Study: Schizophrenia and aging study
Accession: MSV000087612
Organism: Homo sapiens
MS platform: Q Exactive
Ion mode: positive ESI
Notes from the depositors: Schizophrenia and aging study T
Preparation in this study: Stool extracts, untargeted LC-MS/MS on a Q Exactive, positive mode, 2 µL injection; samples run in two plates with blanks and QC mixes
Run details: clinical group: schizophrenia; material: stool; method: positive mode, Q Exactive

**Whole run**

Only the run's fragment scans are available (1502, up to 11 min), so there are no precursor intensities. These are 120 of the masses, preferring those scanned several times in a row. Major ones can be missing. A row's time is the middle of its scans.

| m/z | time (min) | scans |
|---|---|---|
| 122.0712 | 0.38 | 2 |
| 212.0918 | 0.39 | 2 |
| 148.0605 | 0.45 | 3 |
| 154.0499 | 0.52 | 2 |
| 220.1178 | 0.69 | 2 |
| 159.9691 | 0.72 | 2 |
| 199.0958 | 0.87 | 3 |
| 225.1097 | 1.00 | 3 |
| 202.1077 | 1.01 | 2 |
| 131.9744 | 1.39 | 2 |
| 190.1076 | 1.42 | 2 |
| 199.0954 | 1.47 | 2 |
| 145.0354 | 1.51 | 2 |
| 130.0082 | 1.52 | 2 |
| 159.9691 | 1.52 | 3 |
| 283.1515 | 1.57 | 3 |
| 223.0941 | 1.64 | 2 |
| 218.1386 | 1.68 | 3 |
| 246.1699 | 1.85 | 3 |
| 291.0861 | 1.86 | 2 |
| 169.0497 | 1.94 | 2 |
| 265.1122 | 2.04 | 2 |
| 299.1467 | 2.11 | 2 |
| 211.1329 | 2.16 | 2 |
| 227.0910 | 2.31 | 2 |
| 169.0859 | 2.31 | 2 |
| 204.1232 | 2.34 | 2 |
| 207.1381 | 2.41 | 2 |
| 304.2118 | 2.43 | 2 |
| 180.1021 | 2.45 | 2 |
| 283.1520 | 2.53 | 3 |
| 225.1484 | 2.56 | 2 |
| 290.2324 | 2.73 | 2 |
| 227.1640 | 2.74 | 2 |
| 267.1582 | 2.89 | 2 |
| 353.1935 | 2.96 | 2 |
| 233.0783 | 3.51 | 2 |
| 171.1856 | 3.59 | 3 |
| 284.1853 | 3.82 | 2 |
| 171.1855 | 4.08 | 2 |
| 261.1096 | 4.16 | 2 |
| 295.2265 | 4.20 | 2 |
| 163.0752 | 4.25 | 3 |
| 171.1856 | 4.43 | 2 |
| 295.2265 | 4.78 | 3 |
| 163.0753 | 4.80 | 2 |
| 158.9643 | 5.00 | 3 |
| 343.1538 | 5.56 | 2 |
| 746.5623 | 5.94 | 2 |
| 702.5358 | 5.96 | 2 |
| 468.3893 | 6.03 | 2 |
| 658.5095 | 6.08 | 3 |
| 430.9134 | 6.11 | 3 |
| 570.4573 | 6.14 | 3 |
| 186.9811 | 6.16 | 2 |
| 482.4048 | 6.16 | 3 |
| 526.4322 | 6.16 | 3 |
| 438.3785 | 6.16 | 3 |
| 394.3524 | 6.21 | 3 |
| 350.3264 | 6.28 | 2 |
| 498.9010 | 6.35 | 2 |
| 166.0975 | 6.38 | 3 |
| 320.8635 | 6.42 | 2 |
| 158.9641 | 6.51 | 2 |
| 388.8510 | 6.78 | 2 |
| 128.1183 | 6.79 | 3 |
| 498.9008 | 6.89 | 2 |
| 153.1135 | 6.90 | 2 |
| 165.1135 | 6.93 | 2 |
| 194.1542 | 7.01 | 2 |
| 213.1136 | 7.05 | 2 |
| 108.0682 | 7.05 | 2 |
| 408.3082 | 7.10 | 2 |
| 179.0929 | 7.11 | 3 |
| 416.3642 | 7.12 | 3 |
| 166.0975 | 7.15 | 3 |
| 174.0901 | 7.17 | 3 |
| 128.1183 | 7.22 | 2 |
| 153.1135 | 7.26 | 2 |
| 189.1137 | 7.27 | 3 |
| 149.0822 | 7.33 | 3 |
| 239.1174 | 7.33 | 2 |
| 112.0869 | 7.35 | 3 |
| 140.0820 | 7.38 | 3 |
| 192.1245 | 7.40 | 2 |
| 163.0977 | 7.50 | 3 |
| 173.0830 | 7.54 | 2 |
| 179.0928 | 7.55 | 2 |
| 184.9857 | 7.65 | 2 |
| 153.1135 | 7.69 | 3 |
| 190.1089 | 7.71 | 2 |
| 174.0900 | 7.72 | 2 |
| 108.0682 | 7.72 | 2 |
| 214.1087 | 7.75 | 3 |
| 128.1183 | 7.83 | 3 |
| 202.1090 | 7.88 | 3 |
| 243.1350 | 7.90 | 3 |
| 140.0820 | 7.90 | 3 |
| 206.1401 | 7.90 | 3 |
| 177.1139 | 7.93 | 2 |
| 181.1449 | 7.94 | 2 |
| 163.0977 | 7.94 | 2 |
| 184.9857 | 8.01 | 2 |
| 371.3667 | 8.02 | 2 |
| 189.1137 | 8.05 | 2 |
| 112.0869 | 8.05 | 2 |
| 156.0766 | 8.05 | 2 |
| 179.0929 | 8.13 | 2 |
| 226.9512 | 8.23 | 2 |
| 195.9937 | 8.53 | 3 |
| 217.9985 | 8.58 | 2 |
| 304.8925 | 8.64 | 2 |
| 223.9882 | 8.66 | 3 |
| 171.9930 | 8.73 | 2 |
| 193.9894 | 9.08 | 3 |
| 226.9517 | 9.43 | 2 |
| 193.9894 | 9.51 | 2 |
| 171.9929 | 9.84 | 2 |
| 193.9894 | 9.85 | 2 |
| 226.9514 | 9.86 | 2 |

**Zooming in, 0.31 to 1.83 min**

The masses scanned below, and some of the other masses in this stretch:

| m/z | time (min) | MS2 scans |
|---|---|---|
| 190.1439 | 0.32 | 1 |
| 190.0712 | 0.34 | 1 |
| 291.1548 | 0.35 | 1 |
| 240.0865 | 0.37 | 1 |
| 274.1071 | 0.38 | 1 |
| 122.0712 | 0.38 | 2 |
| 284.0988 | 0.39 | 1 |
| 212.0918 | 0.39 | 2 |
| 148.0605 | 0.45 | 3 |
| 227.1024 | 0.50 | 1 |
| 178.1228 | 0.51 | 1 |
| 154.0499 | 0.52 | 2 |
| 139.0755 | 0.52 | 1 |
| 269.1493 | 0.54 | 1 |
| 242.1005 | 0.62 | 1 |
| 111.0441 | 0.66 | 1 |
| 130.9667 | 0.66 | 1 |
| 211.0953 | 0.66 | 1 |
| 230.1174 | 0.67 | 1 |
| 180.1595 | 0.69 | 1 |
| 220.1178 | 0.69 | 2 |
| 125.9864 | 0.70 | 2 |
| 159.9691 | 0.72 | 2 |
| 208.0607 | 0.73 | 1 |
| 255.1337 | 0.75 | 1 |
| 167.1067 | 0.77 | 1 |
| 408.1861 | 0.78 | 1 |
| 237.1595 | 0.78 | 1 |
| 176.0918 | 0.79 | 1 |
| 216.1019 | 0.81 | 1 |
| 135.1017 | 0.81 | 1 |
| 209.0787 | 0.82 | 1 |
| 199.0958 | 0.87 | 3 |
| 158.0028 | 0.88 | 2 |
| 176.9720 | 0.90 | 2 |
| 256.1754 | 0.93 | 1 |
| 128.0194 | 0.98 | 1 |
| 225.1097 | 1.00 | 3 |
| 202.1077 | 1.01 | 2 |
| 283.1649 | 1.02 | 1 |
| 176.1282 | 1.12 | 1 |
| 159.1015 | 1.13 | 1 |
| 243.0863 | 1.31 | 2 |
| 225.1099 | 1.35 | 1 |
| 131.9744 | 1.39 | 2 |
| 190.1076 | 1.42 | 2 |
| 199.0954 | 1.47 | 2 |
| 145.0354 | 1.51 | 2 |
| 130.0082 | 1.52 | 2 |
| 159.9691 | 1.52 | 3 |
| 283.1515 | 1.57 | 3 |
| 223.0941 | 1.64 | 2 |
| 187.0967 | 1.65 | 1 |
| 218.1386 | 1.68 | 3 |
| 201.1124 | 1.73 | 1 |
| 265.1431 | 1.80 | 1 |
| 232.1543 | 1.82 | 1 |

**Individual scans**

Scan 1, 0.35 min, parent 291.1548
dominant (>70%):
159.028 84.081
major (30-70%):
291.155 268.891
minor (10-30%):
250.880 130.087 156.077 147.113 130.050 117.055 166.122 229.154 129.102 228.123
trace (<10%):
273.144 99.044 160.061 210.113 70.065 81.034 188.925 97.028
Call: C12H23N2O6+; most likely C12H22N2O6 as [M+H]+. No structure assigned. Confidence 0.92.
Candidates for C12H22N2O6 [M+H]+, with the chance of each: CC(O)(CC(=O)O)CC(=O)NC(CCCCN)C(=O)O, p=17%; CC(O)(CC(=O)O)CC(=O)NCCCCC(N)C(=O)O (in silico), p=6%; other, p=77%
Assigned peaks: 70.065 C4H8N+; 81.034 C5H5O+; 84.081 C5H10N+; 97.028 C5H5O2+; 99.044 C5H7O2+; 117.055 C5H9O3+; 129.102 C6H13N2O+; 130.050 C5H8NO3+; 130.087 C6H12NO2+; 147.113 C6H15N2O2+; 160.061 C6H10NO4+; 166.122 C10H16NO+; 210.113 C11H16NO3+; 228.123 C11H18NO4+; 229.154 C11H21N2O3+; 273.144 C12H21N2O5+; 291.155 C12H23N2O6+ precursor

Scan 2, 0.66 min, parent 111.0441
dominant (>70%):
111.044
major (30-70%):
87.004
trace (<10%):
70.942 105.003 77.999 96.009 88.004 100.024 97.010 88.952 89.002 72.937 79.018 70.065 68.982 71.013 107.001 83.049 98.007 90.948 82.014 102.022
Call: C6H7O2+; most likely C6H6O2 as [M+H]+. No structure assigned.

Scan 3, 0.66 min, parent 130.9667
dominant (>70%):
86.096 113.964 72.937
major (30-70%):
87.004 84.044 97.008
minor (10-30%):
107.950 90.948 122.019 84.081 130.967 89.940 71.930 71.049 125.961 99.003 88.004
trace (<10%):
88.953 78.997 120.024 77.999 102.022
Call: Probably not a sample metabolite as such: iron adduct ion, FeC2H5NO2+. Confidence 0.97.

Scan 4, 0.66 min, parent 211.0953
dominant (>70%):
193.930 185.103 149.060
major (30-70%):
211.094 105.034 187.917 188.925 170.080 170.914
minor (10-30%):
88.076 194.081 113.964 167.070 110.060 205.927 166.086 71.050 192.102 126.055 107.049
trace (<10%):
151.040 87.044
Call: Fragments with one fitting formula: 166.086 C9H12NO2+, 107.049 C7H7O+, 88.076 C4H10NO+, 87.044 C4H7O2+, 71.050 C4H7O+.

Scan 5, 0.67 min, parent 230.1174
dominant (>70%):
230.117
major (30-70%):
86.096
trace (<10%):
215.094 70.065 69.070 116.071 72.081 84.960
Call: The ion is C14H16NO2+.

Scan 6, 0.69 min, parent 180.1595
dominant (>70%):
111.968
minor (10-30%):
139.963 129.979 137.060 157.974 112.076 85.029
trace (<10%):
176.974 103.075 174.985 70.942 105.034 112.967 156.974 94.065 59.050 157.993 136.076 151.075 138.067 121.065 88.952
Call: Reads as inorganic or metal-containing ion. This scan alone may not settle the call. Confidence 0.78.

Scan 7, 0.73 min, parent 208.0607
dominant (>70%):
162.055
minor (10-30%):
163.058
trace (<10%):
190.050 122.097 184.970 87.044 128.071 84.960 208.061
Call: C10H10NO4+; most likely C10H9NO4 as [M+H]+. No structure assigned. Confidence 0.90.
Assigned peaks: 162.055 C9H8NO2+; 190.050 C10H8NO3+; 208.061 C10H10NO4+ precursor

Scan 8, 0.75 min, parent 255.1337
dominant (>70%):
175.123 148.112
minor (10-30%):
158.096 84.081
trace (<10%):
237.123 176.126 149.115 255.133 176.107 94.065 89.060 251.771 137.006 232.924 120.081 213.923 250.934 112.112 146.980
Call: [M+H]+ of C12H18N2O4; best candidate, uncertain: pyrraline, NC(CCCCn1c(C=O)ccc1CO)C(=O)O. Confidence 0.68. Likely class: Carboxylic acids and derivatives.
Candidates for C12H18N2O4 [M+H]+, with the chance of each: pyrraline, NC(CCCCn1c(C=O)ccc1CO)C(=O)O, p=68%; NC(CCCCc1cc(CO)[nH]c1C=O)C(=O)O, p=4%; other, p=28%
Assigned peaks: 84.081 C5H10N+; 89.060 C4H9O2+; 94.065 C6H8N+; 120.081 C8H10N+; 148.112 C10H14N+; 158.096 C11H12N+; 175.123 C11H15N2+; 176.107 C11H14NO+; 237.123 C12H17N2O3+; 255.133 C12H19N2O4+ precursor

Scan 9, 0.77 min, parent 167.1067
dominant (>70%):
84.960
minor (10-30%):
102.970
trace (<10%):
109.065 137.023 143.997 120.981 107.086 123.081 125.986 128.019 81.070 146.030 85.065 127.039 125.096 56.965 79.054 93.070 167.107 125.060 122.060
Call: C10H15O2+; most likely C10H14O2 as [M+H]+. No structure assigned. Much of the strong signal is not assigned to this ion.

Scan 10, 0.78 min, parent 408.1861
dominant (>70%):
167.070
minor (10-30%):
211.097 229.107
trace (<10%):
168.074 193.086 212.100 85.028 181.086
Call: [M+NH4]+ of C17H26O10; a weak lead is COc1cc(CC(O)CO)cc(OC)c1OC1OC(CO)C(O)C(O)C1O or something close to it. Confidence 0.53.
Assigned peaks: 167.070 C9H11O3+; 193.086 C11H13O3+; 211.097 C11H15O4+; 229.107 C11H17O5+

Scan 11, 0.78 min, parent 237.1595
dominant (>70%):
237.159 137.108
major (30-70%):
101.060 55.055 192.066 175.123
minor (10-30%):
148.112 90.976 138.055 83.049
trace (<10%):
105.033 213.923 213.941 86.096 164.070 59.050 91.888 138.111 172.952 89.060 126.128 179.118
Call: Tentative composition C13H21N2O2+. Confidence 0.75.
Assigned peaks: 55.055 C4H7+; 59.050 C3H7O+; 83.049 C5H7O+; 86.096 C5H12N+; 101.060 C5H9O2+; 105.033 C7H5O+; 126.128 C8H16N+; 137.108 C8H13N2+; 138.055 C7H8NO2+; 148.112 C10H14N+; 164.070 C9H10NO2+; 175.123 C11H15N2+; 179.118 C10H15N2O+; 237.159 C13H21N2O2+ precursor

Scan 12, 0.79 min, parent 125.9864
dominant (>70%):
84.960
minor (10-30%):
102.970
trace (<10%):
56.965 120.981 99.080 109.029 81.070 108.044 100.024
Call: Probably not a sample metabolite as such: calcium adduct ion, CaC3H4NO2+. Confidence 0.65.

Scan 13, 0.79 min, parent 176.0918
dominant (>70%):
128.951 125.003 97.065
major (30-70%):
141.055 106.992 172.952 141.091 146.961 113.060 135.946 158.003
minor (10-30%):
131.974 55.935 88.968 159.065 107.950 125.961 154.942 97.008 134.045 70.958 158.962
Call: The ion is C7H14NO4+. Much of the strong signal is not assigned to this ion.

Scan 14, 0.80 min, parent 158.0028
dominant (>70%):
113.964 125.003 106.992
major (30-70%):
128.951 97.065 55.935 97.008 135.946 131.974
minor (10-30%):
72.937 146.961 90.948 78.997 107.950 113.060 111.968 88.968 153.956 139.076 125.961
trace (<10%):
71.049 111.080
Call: Probably not a sample metabolite as such: iron adduct ion, FeC5H10O2+. Confidence 0.97.

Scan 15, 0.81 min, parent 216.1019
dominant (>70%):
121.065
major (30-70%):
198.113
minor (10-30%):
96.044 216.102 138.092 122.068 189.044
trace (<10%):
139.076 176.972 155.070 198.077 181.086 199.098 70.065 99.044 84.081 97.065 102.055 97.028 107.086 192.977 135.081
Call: Tentative composition C13H14NO2+. Confidence 0.57.
Assigned peaks: 70.065 C4H8N+; 84.081 C5H10N+; 96.044 C5H6NO+; 97.028 C5H5O2+; 97.065 C6H9O+; 99.044 C5H7O2+; 102.055 C4H8NO2+; 107.086 C8H11+; 121.065 C8H9O+; 135.081 C9H11O+; 139.076 C8H11O2+; 216.102 C13H14NO2+ precursor

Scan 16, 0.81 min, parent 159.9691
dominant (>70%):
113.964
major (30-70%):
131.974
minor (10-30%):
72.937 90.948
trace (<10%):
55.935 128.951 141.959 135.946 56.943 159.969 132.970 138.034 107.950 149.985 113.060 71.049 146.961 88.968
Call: Reads as inorganic or metal-containing ion. Confidence 0.80.

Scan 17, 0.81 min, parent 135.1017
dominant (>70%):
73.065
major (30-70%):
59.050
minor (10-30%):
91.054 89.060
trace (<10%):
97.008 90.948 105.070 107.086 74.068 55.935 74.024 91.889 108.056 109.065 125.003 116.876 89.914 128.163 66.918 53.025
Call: C6H15O3+; most likely C6H14O3 as [M+H]+. No structure assigned. This scan alone may not settle the call. Confidence 0.92.
Assigned peaks: 59.050 C3H7O+; 73.065 C4H9O+; 89.060 C4H9O2+

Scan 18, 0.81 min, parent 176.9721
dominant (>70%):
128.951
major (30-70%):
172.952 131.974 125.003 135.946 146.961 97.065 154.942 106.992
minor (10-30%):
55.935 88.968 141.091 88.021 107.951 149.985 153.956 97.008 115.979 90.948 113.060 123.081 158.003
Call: Reads as inorganic or metal-containing ion. Confidence 0.80.

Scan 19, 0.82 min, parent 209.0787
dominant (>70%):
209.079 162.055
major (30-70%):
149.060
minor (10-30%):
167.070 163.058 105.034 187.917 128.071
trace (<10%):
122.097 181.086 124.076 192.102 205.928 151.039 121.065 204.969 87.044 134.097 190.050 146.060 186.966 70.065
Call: Tentative composition C9H14NaO4+. This ion alone may not settle the call.

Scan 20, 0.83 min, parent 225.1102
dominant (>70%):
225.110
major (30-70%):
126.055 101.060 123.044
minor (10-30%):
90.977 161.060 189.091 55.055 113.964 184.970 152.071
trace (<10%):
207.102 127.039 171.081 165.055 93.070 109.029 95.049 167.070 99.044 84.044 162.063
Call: Tentative composition C10H18NaO4+. This scan alone may not settle the call.

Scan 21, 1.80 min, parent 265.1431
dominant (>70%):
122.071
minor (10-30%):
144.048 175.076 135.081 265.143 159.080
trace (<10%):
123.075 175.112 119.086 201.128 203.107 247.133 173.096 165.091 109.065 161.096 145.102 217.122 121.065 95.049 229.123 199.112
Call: The ion is C15H21O4+.

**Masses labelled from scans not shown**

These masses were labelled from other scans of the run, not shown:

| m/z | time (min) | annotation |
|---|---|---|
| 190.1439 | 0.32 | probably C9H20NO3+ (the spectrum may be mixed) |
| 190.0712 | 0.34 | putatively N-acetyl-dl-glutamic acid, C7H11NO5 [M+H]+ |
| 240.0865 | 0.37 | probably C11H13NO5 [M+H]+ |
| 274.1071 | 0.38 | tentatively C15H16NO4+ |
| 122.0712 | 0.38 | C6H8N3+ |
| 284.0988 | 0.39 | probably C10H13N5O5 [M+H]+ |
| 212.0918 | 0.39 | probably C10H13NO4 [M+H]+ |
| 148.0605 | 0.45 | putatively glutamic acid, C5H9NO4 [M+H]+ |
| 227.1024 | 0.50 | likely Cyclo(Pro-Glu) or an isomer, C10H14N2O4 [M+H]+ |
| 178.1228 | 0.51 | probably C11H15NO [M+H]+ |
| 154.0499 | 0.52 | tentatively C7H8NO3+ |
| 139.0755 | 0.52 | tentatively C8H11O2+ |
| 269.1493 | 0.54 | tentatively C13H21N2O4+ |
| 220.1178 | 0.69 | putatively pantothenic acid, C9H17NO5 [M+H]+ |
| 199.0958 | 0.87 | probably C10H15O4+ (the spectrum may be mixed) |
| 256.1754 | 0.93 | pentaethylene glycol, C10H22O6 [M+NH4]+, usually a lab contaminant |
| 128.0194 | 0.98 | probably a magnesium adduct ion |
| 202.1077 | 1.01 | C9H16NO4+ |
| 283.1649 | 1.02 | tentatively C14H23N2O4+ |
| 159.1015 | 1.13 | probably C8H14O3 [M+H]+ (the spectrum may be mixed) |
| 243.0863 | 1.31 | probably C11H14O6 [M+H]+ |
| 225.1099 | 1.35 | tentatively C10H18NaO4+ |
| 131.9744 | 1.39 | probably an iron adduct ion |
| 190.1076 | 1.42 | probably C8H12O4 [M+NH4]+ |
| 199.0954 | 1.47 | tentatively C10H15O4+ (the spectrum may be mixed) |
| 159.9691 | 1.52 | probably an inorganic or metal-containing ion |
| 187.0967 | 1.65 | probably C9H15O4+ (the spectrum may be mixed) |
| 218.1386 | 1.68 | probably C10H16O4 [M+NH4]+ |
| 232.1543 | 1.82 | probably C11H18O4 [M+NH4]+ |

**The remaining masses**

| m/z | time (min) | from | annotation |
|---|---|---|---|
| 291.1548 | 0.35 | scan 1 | probably C12H22N2O6 [M+H]+ |
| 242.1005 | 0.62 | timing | probably [M+Na]+ of the molecule that gives 220.1178 (putatively pantothenic acid) |
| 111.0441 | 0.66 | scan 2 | probably C6H6O2 [M+H]+ |
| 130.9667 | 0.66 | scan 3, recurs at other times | probably an iron adduct ion (perhaps background, or a peak's tail) |
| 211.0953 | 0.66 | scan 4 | unknown |
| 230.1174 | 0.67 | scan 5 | probably C14H16NO2+ |
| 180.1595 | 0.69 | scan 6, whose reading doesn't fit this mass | unknown |
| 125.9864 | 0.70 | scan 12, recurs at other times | probably a calcium adduct ion (perhaps background, or a peak's tail) |
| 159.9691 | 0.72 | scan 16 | probably an inorganic or metal-containing ion |
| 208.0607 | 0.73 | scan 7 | probably C10H9NO4 [M+H]+ |
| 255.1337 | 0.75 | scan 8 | tentatively pyrraline, C12H18N2O4 [M+H]+ |
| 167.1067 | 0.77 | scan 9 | probably C10H14O2 [M+H]+ (the spectrum may be mixed) |
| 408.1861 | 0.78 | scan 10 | tentatively COc1cc(CC(O)CO)cc(OC)c1OC1OC(CO)C(O)C(O)C1O or an isomer, C17H26O10 [M+NH4]+ |
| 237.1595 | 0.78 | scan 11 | tentatively C13H21N2O2+ |
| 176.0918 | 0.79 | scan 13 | probably C7H14NO4+ (the spectrum may be mixed) |
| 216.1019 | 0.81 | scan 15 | tentatively C13H14NO2+ |
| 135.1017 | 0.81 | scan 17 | probably C6H14O3 [M+H]+ |
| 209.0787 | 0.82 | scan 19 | tentatively C9H14NaO4+ |
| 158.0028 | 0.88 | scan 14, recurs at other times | probably an iron adduct ion (perhaps background, or a peak's tail) |
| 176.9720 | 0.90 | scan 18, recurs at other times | probably an inorganic or metal-containing ion (perhaps background, or a peak's tail) |
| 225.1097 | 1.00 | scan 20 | tentatively C10H18NaO4+ |
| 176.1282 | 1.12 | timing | probably [M+NH4]+ of the molecule that gives 159.1015 (C8H14O3) |
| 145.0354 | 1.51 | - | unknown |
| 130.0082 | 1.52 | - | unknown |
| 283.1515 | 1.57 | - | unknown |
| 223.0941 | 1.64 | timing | probably [M+Na]+ of the molecule that gives 218.1386 (C10H16O4) |
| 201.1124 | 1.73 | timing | probably [M+H]+ of the molecule that gives 218.1386 (C10H16O4) |
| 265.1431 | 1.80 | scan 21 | probably C15H21O4+ |

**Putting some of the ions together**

- At 0.69 min, 2 masses probably come from one molecule, putatively pantothenic acid (C9H17NO5): 220.1178 [M+H]+ and 242.1005 [M+Na]+.
- At 1.13 min, 2 masses probably come from one molecule, C8H14O3: 159.1015 [M+H]+ and 176.1282 [M+NH4]+.
- At 1.68 min, 3 masses probably come from one molecule, C10H16O4: 218.1386 [M+NH4]+, 201.1124 [M+H]+ and 223.0941 [M+Na]+.